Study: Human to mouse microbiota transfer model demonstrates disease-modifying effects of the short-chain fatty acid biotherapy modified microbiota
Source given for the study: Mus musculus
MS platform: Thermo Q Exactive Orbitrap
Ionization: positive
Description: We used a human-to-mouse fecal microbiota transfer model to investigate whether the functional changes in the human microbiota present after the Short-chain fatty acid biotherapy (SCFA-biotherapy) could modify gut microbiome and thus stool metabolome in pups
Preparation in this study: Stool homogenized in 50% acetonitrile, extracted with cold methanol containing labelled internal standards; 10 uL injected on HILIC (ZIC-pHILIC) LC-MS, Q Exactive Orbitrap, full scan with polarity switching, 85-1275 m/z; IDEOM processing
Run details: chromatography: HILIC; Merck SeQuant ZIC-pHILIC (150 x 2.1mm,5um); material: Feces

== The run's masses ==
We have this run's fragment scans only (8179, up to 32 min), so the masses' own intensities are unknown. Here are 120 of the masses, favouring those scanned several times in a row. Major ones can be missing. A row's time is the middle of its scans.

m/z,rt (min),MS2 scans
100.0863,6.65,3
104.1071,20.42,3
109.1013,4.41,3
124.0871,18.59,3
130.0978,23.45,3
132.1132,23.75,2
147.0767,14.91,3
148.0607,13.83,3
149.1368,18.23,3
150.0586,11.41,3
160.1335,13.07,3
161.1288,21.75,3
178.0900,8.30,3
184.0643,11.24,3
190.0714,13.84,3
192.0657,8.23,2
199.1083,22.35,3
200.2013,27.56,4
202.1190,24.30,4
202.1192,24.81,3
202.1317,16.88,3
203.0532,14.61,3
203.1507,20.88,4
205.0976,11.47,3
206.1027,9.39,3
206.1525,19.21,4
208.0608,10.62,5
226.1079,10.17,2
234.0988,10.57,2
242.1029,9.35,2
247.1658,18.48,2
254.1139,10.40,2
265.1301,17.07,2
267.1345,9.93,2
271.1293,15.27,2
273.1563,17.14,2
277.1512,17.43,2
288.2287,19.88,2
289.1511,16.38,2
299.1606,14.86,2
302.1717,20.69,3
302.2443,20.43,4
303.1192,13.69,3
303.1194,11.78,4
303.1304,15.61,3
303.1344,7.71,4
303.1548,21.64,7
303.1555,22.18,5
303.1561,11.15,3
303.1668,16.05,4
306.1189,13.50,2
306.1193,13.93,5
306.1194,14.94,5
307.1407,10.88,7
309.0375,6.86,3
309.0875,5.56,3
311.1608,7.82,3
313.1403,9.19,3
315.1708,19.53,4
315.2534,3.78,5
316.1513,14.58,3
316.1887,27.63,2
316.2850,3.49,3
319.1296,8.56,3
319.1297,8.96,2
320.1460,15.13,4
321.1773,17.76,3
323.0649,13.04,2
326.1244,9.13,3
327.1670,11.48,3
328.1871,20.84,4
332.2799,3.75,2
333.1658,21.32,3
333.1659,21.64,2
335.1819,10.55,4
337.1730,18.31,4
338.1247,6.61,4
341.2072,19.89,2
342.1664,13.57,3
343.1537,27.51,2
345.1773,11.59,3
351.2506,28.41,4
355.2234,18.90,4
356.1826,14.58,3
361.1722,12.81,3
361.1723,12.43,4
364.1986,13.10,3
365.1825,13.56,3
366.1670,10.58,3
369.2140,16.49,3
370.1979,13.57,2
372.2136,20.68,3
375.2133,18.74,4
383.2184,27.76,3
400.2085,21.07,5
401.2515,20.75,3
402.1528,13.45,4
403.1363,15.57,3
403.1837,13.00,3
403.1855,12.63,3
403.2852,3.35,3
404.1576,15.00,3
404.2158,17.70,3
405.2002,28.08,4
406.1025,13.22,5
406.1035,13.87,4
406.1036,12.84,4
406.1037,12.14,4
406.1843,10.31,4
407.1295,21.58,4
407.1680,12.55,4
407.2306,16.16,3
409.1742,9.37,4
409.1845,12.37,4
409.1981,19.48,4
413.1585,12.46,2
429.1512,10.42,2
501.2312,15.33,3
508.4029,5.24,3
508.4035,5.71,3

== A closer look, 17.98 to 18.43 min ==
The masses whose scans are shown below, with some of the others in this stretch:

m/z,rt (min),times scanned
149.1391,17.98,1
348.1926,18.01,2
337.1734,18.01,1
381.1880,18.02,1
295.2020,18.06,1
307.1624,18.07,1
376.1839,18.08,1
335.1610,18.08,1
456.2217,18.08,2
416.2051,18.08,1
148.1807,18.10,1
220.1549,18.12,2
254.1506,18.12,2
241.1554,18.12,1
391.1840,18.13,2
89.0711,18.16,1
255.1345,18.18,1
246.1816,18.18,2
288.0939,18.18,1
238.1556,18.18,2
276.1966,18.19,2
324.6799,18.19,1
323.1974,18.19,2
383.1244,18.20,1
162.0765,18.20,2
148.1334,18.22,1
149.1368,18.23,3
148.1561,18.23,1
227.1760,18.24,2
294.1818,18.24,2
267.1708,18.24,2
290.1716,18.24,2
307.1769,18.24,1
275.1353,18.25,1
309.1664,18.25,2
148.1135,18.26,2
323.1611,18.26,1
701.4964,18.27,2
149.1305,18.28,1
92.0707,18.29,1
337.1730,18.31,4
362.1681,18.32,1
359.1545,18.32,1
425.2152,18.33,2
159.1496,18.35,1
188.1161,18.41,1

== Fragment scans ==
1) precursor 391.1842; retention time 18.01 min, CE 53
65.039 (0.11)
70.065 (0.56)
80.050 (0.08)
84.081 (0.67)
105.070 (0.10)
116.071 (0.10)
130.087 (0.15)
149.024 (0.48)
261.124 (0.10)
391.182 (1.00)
Fragments with one fitting formula: 130.087 C6H12NO2+, 116.071 C5H10NO2+, 105.070 C8H9+, 84.081 C5H10N+, 80.050 C5H6N+, 70.065 C4H8N+, 65.039 C5H5+.

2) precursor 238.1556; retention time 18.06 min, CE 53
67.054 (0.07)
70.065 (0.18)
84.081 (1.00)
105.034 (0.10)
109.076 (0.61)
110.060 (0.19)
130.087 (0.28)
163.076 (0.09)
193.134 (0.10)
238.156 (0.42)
C12H20N3O2+; most likely C12H19N3O2 as [M+H]+. No structure assigned. Confidence 0.90. Class: Carboxylic acids and derivatives.
Peaks:
- 238.156 C12H20N3O2+ precursor
- 193.134 C11H17N2O+ (loss of CH3NO)
- 163.076 C10H11O2+ (loss of C2H9N3)
- 130.087 C6H12NO2+
- 110.060 C6H8NO+
- 109.076 C6H9N2+
- 105.034 C7H5O+
- 84.081 C5H10N+
- 70.065 C4H8N+
- 67.054 C5H7+
Chance of each structure for C12H19N3O2 [M+H]+:
- 2-amino-6-(pyridin-2-ylmethylamino)hexanoic acid, NC(CCCCNCc1ccccn1)C(=O)O 0.26
- other 0.74

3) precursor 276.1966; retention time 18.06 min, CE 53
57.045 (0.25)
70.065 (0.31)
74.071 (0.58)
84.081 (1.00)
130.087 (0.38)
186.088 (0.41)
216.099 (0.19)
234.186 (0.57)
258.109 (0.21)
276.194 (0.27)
Best ion formula, uncertain: C17H26NO2+. Confidence 0.83. The spectrum may be mixed.
Peaks:
- 276.194 C17H26NO2+ precursor
- 234.186 C15H24NO+ (loss of C2H2O)
- 130.087 C6H12NO2+
- 84.081 C5H10N+
- 70.065 C4H8N+

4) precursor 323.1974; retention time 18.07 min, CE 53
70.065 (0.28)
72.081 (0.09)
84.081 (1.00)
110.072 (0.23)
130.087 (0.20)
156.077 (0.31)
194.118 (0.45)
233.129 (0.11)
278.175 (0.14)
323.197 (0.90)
Best ion formula, uncertain: C17H27N2O4+. This spectrum alone may not be enough to confirm it. Confidence 0.80.
Peaks:
- 323.197 C17H27N2O4+ precursor
- 278.175 C16H24NO3+ (loss of CH3NO)
- 233.129 C13H17N2O2+ (loss of C4H10O2)
- 194.118 C11H16NO2+
- 130.087 C6H12NO2+
- 84.081 C5H10N+
- 72.081 C4H10N+
- 70.065 C4H8N+

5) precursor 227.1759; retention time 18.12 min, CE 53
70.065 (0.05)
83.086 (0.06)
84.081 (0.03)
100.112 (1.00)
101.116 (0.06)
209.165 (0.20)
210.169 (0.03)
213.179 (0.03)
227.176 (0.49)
Ion formula C12H23N2O2+; adduct and structure open. Confidence 1.00.
Peaks:
- 227.176 C12H23N2O2+ precursor
- 209.165 C12H21N2O+ (loss of H2O)
- 100.112 C6H14N+
- 83.086 C6H11+
- 70.065 C4H8N+

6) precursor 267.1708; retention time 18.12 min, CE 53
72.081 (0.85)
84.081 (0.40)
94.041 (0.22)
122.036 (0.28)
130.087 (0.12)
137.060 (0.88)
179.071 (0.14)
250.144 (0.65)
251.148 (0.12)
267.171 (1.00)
[M+H]+ of C14H22N2O3; a weak lead is COc1cc(CCC(=O)NCCCCN)ccc1O or something close to it. Confidence 0.52. Class: Phenols.
Peaks:
- 267.171 C14H23N2O3+ precursor
- 250.144 C14H20NO3+ (loss of NH3)
- 179.071 C10H11O3+ (loss of C4H12N2)
- 137.060 C8H9O2+
- 130.087 C6H12NO2+
- 122.036 C7H6O2+•
- 94.041 C6H6O+•
- 84.081 C5H10N+
- 72.081 C4H10N+
Chance of each structure for C14H22N2O3 [M+H]+:
- COc1cc(CCC(=O)NCCCCN)ccc1O 0.31
- other 0.69

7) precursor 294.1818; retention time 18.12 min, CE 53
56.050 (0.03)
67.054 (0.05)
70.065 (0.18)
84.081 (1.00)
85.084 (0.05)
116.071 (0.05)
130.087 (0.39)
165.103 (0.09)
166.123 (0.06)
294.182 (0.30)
Ion formula C15H24N3O3+; adduct and structure open. Confidence 0.94. Class: Carboxylic acids and derivatives.
Peaks:
- 294.182 C15H24N3O3+ precursor
- 166.123 C10H16NO+
- 165.103 C9H13N2O+
- 130.087 C6H12NO2+
- 116.071 C5H10NO2+
- 84.081 C5H10N+
- 70.065 C4H8N+
- 67.054 C5H7+

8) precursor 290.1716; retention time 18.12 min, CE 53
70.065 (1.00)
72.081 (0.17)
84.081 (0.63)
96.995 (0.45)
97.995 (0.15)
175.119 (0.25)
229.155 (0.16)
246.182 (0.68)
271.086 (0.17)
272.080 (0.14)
Best ion formula, uncertain: C12H24N3O5+. This spectrum alone may not be enough to confirm it. Confidence 0.68. The spectrum may be mixed.
Peaks:
- 246.182 C11H24N3O3+ (loss of CO2)
- 229.155 C11H21N2O3+ (loss of CH3NO2)
- 84.081 C5H10N+
- 72.081 C4H10N+
- 70.065 C4H8N+
Chance of each structure for C12H23N3O5 [M+H]+:
- Thr-Ala-Val, CC(NC(=O)C(N)C(C)O)C(=O)NC(C(=O)O)C(C)C 0.20
- other 0.80

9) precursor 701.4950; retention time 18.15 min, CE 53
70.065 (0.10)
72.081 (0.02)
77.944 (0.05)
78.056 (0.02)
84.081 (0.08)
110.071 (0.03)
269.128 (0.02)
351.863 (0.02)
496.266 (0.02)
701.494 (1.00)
Fragments with one fitting formula: 110.071 C5H8N3+, 84.081 C5H10N+, 78.056 C2H8NO2+, 72.081 C4H10N+, 70.065 C4H8N+.

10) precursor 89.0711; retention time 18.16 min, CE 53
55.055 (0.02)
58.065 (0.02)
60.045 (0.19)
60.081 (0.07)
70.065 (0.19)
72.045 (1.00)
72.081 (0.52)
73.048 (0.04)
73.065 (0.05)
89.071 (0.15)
C3H9N2O+; most likely C3H8N2O as [M+H]+. No structure assigned. Confidence 1.00.
Peaks:
- 89.071 C3H9N2O+ precursor
- 72.045 C3H6NO+ (loss of NH3)
- 60.045 C2H6NO+ (loss of CH3N)
Chance of each structure for C3H8N2O [M+H]+:
- beta-alaninamide, NCCC(N)=O 0.19
- other 0.81

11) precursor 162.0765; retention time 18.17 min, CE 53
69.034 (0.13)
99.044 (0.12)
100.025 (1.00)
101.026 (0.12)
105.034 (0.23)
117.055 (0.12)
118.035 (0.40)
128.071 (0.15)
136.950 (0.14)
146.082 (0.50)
Best ion formula, uncertain: C6H12NO4+. Some main peaks are unassigned, so the spectrum may be mixed.

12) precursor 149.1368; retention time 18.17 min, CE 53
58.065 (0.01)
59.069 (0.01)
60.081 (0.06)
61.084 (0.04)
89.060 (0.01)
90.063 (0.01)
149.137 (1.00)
Ion formula C7H18NO2+; adduct and structure open. Confidence 0.98. Class: Organonitrogen compounds. The selected precursor is its M+1 isotope peak.

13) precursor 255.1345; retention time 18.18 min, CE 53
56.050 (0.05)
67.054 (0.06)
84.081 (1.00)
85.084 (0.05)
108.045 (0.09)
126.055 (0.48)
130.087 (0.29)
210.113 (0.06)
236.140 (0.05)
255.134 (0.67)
C12H19N2O4+; most likely C12H18N2O4 as [M+H]+. No structure assigned. Confidence 0.72. Class: Carboxylic acids and derivatives.
Peaks:
- 255.134 C12H19N2O4+ precursor
- 210.113 C11H16NO3+ (loss of CH3NO)
- 130.087 C6H12NO2+
- 126.055 C6H8NO2+
- 108.045 C6H6NO+
- 84.081 C5H10N+
- 67.054 C5H7+
- 56.050 C3H6N+
Chance of each structure:
- NC(CCCC[n+]1cc(O)cc(CO)c1)C(=O)O as [M]+ 0.12
- Pyridosine, Cc1cc(=O)c(O)cn1CCCCC(N)C(=O)O as [M+H]+ 0.10
- Cc1c(O)c(=O)ccn1CCCCC(N)C(=O)O as [M+H]+ 0.04
- other 0.74

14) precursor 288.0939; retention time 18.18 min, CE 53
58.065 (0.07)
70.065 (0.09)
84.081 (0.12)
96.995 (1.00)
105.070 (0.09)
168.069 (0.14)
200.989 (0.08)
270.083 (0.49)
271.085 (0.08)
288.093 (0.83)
Best ion formula, uncertain: C9H22NO5S2+. Confidence 0.53.
Peaks:
- 288.093 C9H22NO5S2+ precursor
- 270.083 C9H20NO4S2+ (loss of H2O)
- 200.989 C4H9O5S2+ (loss of C5H13N)
- 168.069 C5H14NO3S+
- 105.070 C8H9+
- 96.995 CH5O3S+
- 84.081 C5H10N+
- 70.065 C4H8N+
- 58.065 C3H8N+

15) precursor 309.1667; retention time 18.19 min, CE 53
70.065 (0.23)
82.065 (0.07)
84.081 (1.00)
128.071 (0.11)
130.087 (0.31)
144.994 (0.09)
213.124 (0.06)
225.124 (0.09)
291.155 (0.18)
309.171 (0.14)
C12H25N2O7+; most likely C12H24N2O7 as [M+H]+. No structure assigned. Confidence 0.98.
Peaks:
- 291.155 C12H23N2O6+ (loss of H2O)
- 225.124 C11H17N2O3+
- 213.124 C10H17N2O3+
- 130.087 C6H12NO2+
- 128.071 C6H10NO2+
- 84.081 C5H10N+
- 82.065 C5H8N+
- 70.065 C4H8N+
Chance of each structure for C12H24N2O7 [M+H]+:
- fructosyl-lysine, NC(CCCCNCC(=O)C(O)C(O)C(O)CO)C(=O)O 0.28
- NCCCCC(NCC1(O)OC(CO)C(O)C1O)C(=O)O 0.07
- NC(CCCCNCC1(O)OCC(O)C(O)C1O)C(=O)O 0.05
- NCCCCC(NCC(=O)C(O)C(O)C(O)CO)C(=O)O 0.05
- NCCCCC(NCC1(O)OCC(O)C(O)C1O)C(=O)O 0.04
- other 0.51

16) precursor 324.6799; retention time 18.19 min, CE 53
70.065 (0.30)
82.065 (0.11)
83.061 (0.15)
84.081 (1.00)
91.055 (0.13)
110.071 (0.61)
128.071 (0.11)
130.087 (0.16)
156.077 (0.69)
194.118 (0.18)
Fragments with one fitting formula: 110.071 C5H8N3+, 91.055 C7H7+, 84.081 C5H10N+, 83.061 C4H7N2+, 82.065 C5H8N+, 70.065 C4H8N+. The spectrum may be mixed.

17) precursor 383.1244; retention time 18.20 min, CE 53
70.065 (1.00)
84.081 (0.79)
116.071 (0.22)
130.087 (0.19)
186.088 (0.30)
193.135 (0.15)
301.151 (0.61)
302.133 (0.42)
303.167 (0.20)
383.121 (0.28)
Losses from the precursor: SO3 to 303.167. Fragments with one fitting formula: 130.087 C6H12NO2+, 116.071 C5H10NO2+, 84.081 C5H10N+, 70.065 C4H8N+.

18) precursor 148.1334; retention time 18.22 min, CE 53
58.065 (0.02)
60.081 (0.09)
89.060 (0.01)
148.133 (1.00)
Ion formula C7H18NO2+; adduct and structure open. Confidence 1.00. Class: Organonitrogen compounds.
Peaks:
- 148.133 C7H18NO2+ precursor
- 60.081 C3H10N+ (loss of C4H8O2)
- 58.065 C3H8N+ (loss of C4H10O2)
Chance of each structure for C7H18NO2 [M]+:
- 2-(2-hydroxyethoxy)ethyl-trimethylazanium, C[N+](C)(C)CCOCCO 0.14
- CC(O)C(O)C[N+](C)(C)C (in silico) 0.08
- 2,4-dihydroxybutyl(trimethyl)azanium, C[N+](C)(C)CC(O)CCO 0.05
- other 0.73

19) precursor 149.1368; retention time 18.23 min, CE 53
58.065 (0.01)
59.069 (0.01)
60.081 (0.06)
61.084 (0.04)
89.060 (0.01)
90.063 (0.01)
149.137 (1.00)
Ion formula C7H18NO2+; adduct and structure open. Confidence 0.98. Class: Organonitrogen compounds. The selected precursor is its M+1 isotope peak.

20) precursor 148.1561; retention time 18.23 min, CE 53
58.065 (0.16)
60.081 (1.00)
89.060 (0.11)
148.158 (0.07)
Best ion formula, uncertain: C5H18N5+. Confidence 0.62. The spectrum may be mixed.
Peaks:
- 60.081 C3H10N+ (loss of C2H8N4)
- 58.065 C3H8N+ (loss of C2H10N4)
Chance of each structure for C5H17N5 [M+H]+:
- 1-[2-[2-(ethylamino)hydrazinyl]hydrazinyl]propane, CCCNNNNNCC 0.26
- N-amino-2-hydrazinyl-N-(propylamino)ethanamine, CCCNN(N)CCNN 0.04
- other 0.70

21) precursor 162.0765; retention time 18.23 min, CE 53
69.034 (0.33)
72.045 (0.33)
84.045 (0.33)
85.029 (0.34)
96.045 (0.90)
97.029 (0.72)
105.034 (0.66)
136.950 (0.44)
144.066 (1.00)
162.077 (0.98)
The ion is best explained as C6H12NO4+.
Peaks:
- 162.077 C6H12NO4+ precursor
- 144.066 C6H10NO3+ (loss of H2O)
- 97.029 C5H5O2+
- 96.045 C5H6NO+
- 85.029 C4H5O2+ (loss of C2H7NO2)
- 84.045 C4H6NO+ (loss of C2H6O3)
- 72.045 C3H6NO+ (loss of C3H6O3)
- 69.034 C4H5O+ (loss of C2H7NO3)

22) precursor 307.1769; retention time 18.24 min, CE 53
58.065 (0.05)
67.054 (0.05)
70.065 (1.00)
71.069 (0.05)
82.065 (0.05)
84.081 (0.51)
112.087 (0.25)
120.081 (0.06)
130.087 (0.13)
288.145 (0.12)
Best ion formula, uncertain: C15H23N4O3+. Confidence 0.59. The spectrum may be mixed.
Peaks:
- 130.087 C6H12NO2+
- 120.081 C8H10N+
- 112.087 C5H10N3+
- 84.081 C5H10N+
- 82.065 C5H8N+
- 70.065 C4H8N+
- 67.054 C5H7+
- 58.065 C3H8N+

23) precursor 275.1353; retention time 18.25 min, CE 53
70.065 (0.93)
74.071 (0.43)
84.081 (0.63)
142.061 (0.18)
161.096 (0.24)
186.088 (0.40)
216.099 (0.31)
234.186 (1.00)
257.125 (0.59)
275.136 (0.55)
Losses from the precursor: H2O to 257.125. Fragments with one fitting formula: 142.061 C5H8N3O2+, 84.081 C5H10N+, 74.071 C2H8N3+, 70.065 C4H8N+.

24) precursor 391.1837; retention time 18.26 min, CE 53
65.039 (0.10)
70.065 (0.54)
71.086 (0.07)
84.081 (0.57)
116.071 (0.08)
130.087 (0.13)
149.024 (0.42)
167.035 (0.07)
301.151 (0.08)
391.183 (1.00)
Tentative formulas, best first: C21H25F2N2O3+ 0.74. The first would be C21H24F2N2O3 as [M+H]+. Assuming C21H25F2N2O3+: assigned product ions: 301.151 C18H19F2N2+, 149.024 C8H5O3+, 130.087 C6H12NO2+, 116.071 C5H10NO2+, 84.081 C5H10N+, 71.086 C5H11+, 70.065 C4H8N+, 65.039 C5H5+.

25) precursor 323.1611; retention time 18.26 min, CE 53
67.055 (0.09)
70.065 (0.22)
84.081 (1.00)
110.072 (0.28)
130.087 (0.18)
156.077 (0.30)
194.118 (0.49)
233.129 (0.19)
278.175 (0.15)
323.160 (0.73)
Losses from the precursor: C5H7NO3 to 194.118. Fragments with one fitting formula: 156.077 C6H10N3O2+, 130.087 C6H12NO2+, 110.072 C5H8N3+, 84.081 C5H10N+, 70.065 C4H8N+, 67.055 C5H7+. The spectrum may be mixed.

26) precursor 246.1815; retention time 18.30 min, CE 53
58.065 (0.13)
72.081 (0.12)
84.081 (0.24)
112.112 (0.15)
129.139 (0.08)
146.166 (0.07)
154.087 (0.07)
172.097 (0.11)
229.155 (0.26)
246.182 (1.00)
Ion formula C11H24N3O3+; adduct and structure open. Confidence 1.00. Class: Carboxylic acids and derivatives.
Peaks:
- 246.182 C11H24N3O3+ precursor
- 229.155 C11H21N2O3+ (loss of NH3)
- 172.097 C8H14NO3+ (loss of C3H10N2)
- 154.087 C8H12NO2+
- 146.166 C7H20N3+
- 129.139 C7H17N2+
- 112.112 C7H14N+
- 84.081 C5H10N+
- 72.081 C4H10N+
- 58.065 C3H8N+

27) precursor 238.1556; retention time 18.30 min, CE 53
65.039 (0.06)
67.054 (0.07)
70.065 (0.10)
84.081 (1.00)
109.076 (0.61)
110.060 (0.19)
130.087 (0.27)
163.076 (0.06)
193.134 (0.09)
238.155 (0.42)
C12H20N3O2+; most likely C12H19N3O2 as [M+H]+. No structure assigned. Confidence 0.90. Class: Carboxylic acids and derivatives.
Peaks:
- 238.155 C12H20N3O2+ precursor
- 193.134 C11H17N2O+ (loss of CH3NO)
- 163.076 C10H11O2+ (loss of C2H9N3)
- 130.087 C6H12NO2+
- 110.060 C6H8NO+
- 109.076 C6H9N2+
- 84.081 C5H10N+
- 70.065 C4H8N+
- 67.054 C5H7+
- 65.039 C5H5+
Chance of each structure for C12H19N3O2 [M+H]+:
- 2-amino-6-(pyridin-2-ylmethylamino)hexanoic acid, NC(CCCCNCc1ccccn1)C(=O)O 0.26
- other 0.74

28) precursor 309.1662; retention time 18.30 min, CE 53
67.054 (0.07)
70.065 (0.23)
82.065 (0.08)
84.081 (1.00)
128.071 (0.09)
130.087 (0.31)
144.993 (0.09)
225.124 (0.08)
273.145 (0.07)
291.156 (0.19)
C12H25N2O7+; most likely C12H24N2O7 as [M+H]+. No structure assigned. Confidence 0.98.
Peaks:
- 291.156 C12H23N2O6+ (loss of H2O)
- 273.145 C12H21N2O5+ (loss of 2 H2O)
- 225.124 C11H17N2O3+
- 130.087 C6H12NO2+
- 128.071 C6H10NO2+
- 84.081 C5H10N+
- 82.065 C5H8N+
- 70.065 C4H8N+
- 67.054 C5H7+
Chance of each structure for C12H24N2O7 [M+H]+:
- fructosyl-lysine, NC(CCCCNCC(=O)C(O)C(O)C(O)CO)C(=O)O 0.28
- NCCCCC(NCC1(O)OC(CO)C(O)C1O)C(=O)O 0.07
- NC(CCCCNCC1(O)OCC(O)C(O)C1O)C(=O)O 0.05
- NCCCCC(NCC(=O)C(O)C(O)C(O)CO)C(=O)O 0.05
- NCCCCC(NCC1(O)OCC(O)C(O)C1O)C(=O)O 0.04
- other 0.51

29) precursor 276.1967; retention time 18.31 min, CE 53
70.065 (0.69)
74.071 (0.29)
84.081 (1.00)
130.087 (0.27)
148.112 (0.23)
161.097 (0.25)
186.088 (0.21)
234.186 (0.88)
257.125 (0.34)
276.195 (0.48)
Ion formula C17H26NO2+; adduct and structure open. Confidence 0.95.
Peaks:
- 276.195 C17H26NO2+ precursor
- 234.186 C15H24NO+ (loss of C2H2O)
- 161.097 C11H13O+
- 148.112 C10H14N+
- 130.087 C6H12NO2+
- 84.081 C5H10N+
- 70.065 C4H8N+

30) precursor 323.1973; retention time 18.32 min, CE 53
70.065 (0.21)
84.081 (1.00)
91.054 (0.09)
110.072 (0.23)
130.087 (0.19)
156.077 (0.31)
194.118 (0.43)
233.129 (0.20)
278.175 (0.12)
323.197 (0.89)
Best ion formula, uncertain: C17H27N2O4+. This spectrum alone may not be enough to confirm it. Confidence 0.79. The spectrum may be mixed.
Peaks:
- 323.197 C17H27N2O4+ precursor
- 278.175 C16H24NO3+ (loss of CH3NO)
- 233.129 C13H17N2O2+ (loss of C4H10O2)
- 194.118 C11H16NO2+
- 130.087 C6H12NO2+
- 91.054 C7H7+
- 84.081 C5H10N+
- 70.065 C4H8N+

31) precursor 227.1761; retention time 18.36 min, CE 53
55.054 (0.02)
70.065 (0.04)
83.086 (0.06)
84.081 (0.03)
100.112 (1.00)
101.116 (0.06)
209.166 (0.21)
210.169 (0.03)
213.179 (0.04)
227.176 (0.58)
Ion formula C12H23N2O2+; adduct and structure open. Confidence 1.00.
Peaks:
- 227.176 C12H23N2O2+ precursor
- 209.166 C12H21N2O+ (loss of H2O)
- 100.112 C6H14N+
- 83.086 C6H11+
- 70.065 C4H8N+

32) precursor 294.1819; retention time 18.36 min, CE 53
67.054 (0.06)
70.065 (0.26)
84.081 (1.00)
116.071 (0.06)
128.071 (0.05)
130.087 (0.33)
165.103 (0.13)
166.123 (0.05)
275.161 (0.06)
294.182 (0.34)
Ion formula C15H24N3O3+; adduct and structure open. Confidence 0.94. Class: Carboxylic acids and derivatives.
Peaks:
- 294.182 C15H24N3O3+ precursor
- 166.123 C10H16NO+
- 165.103 C9H13N2O+
- 130.087 C6H12NO2+
- 128.071 C6H10NO2+
- 116.071 C5H10NO2+
- 84.081 C5H10N+
- 70.065 C4H8N+
- 67.054 C5H7+

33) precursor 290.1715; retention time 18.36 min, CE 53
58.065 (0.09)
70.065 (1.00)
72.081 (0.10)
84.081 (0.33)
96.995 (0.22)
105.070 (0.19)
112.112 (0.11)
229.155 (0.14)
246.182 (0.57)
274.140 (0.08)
Tentative formulas, best first: C12H24N3O5+ 0.56. The first would be C12H23N3O5 as [M+H]+. Assuming C12H24N3O5+: assigned ions: 274.140 C11H20N3O5+, 246.182 C11H24N3O3+, 229.155 C11H21N2O3+, 112.112 C7H14N+, 105.070 C8H9+, 84.081 C5H10N+, 72.081 C4H10N+, 70.065 C4H8N+, 58.065 C3H8N+. Losses from the precursor: CO2 to 246.182.

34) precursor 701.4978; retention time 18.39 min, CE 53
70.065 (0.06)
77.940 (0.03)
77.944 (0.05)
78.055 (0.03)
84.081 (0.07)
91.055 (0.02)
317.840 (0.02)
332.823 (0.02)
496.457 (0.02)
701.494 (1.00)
Fragments with one fitting formula: 91.055 C7H7+, 84.081 C5H10N+, 78.055 C2H8NO2+, 70.065 C4H8N+.

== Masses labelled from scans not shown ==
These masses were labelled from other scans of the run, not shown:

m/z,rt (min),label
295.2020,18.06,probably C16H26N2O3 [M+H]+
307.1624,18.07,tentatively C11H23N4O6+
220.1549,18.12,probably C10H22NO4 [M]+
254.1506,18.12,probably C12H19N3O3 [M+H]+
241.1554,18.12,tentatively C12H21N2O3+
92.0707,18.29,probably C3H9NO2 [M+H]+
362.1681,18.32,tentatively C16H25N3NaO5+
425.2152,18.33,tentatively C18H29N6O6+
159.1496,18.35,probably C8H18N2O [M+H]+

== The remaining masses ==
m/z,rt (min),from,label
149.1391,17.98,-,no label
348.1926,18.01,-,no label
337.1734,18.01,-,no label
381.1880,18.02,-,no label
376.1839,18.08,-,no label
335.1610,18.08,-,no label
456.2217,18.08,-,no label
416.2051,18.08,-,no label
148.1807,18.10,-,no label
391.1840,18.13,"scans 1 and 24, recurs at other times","no label (perhaps background, or a peak's tail)"
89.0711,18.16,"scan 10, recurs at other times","probably C3H8N2O [M+H]+ (perhaps background, or a peak's tail)"
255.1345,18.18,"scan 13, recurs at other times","probably C12H18N2O4 [M+H]+ (perhaps background, or a peak's tail)"
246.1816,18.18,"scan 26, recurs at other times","C11H24N3O3+ (perhaps background, or a peak's tail)"
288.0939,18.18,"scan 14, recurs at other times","tentatively C9H22NO5S2+ (perhaps background, or a peak's tail)"
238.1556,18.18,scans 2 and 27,probably C12H19N3O2 [M+H]+
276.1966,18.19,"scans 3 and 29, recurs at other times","tentatively C17H26NO2+ (the spectrum may be mixed) (perhaps background, or a peak's tail)"
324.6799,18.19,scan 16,no label
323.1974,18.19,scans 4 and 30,tentatively C17H27N2O4+
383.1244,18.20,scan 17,no label
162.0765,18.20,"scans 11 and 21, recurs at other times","tentatively C6H12NO4+ (the spectrum may be mixed) (perhaps background, or a peak's tail)"
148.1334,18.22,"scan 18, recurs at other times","C7H18NO2+ (perhaps background, or a peak's tail)"
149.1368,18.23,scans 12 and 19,perhaps an isotope peak of C7H18NO2+
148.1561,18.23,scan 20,tentatively C5H18N5+ (the spectrum may be mixed)
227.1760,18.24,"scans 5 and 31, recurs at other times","C12H23N2O2+ (perhaps background, or a peak's tail)"
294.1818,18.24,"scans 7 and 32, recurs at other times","C15H24N3O3+ (perhaps background, or a peak's tail)"
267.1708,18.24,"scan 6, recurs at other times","tentatively COc1cc(CCC(=O)NCCCCN)ccc1O or an isomer, C14H22N2O3 [M+H]+ (perhaps background, or a peak's tail)"
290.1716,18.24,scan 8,tentatively C12H24N3O5+ (the spectrum may be mixed)
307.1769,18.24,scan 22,tentatively C15H23N4O3+ (the spectrum may be mixed)
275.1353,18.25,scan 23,no label
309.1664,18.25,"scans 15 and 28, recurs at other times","probably C12H24N2O7 [M+H]+ (perhaps background, or a peak's tail)"
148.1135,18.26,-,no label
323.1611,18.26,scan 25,no label
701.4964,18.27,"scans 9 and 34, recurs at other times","no label (perhaps background, or a peak's tail)"
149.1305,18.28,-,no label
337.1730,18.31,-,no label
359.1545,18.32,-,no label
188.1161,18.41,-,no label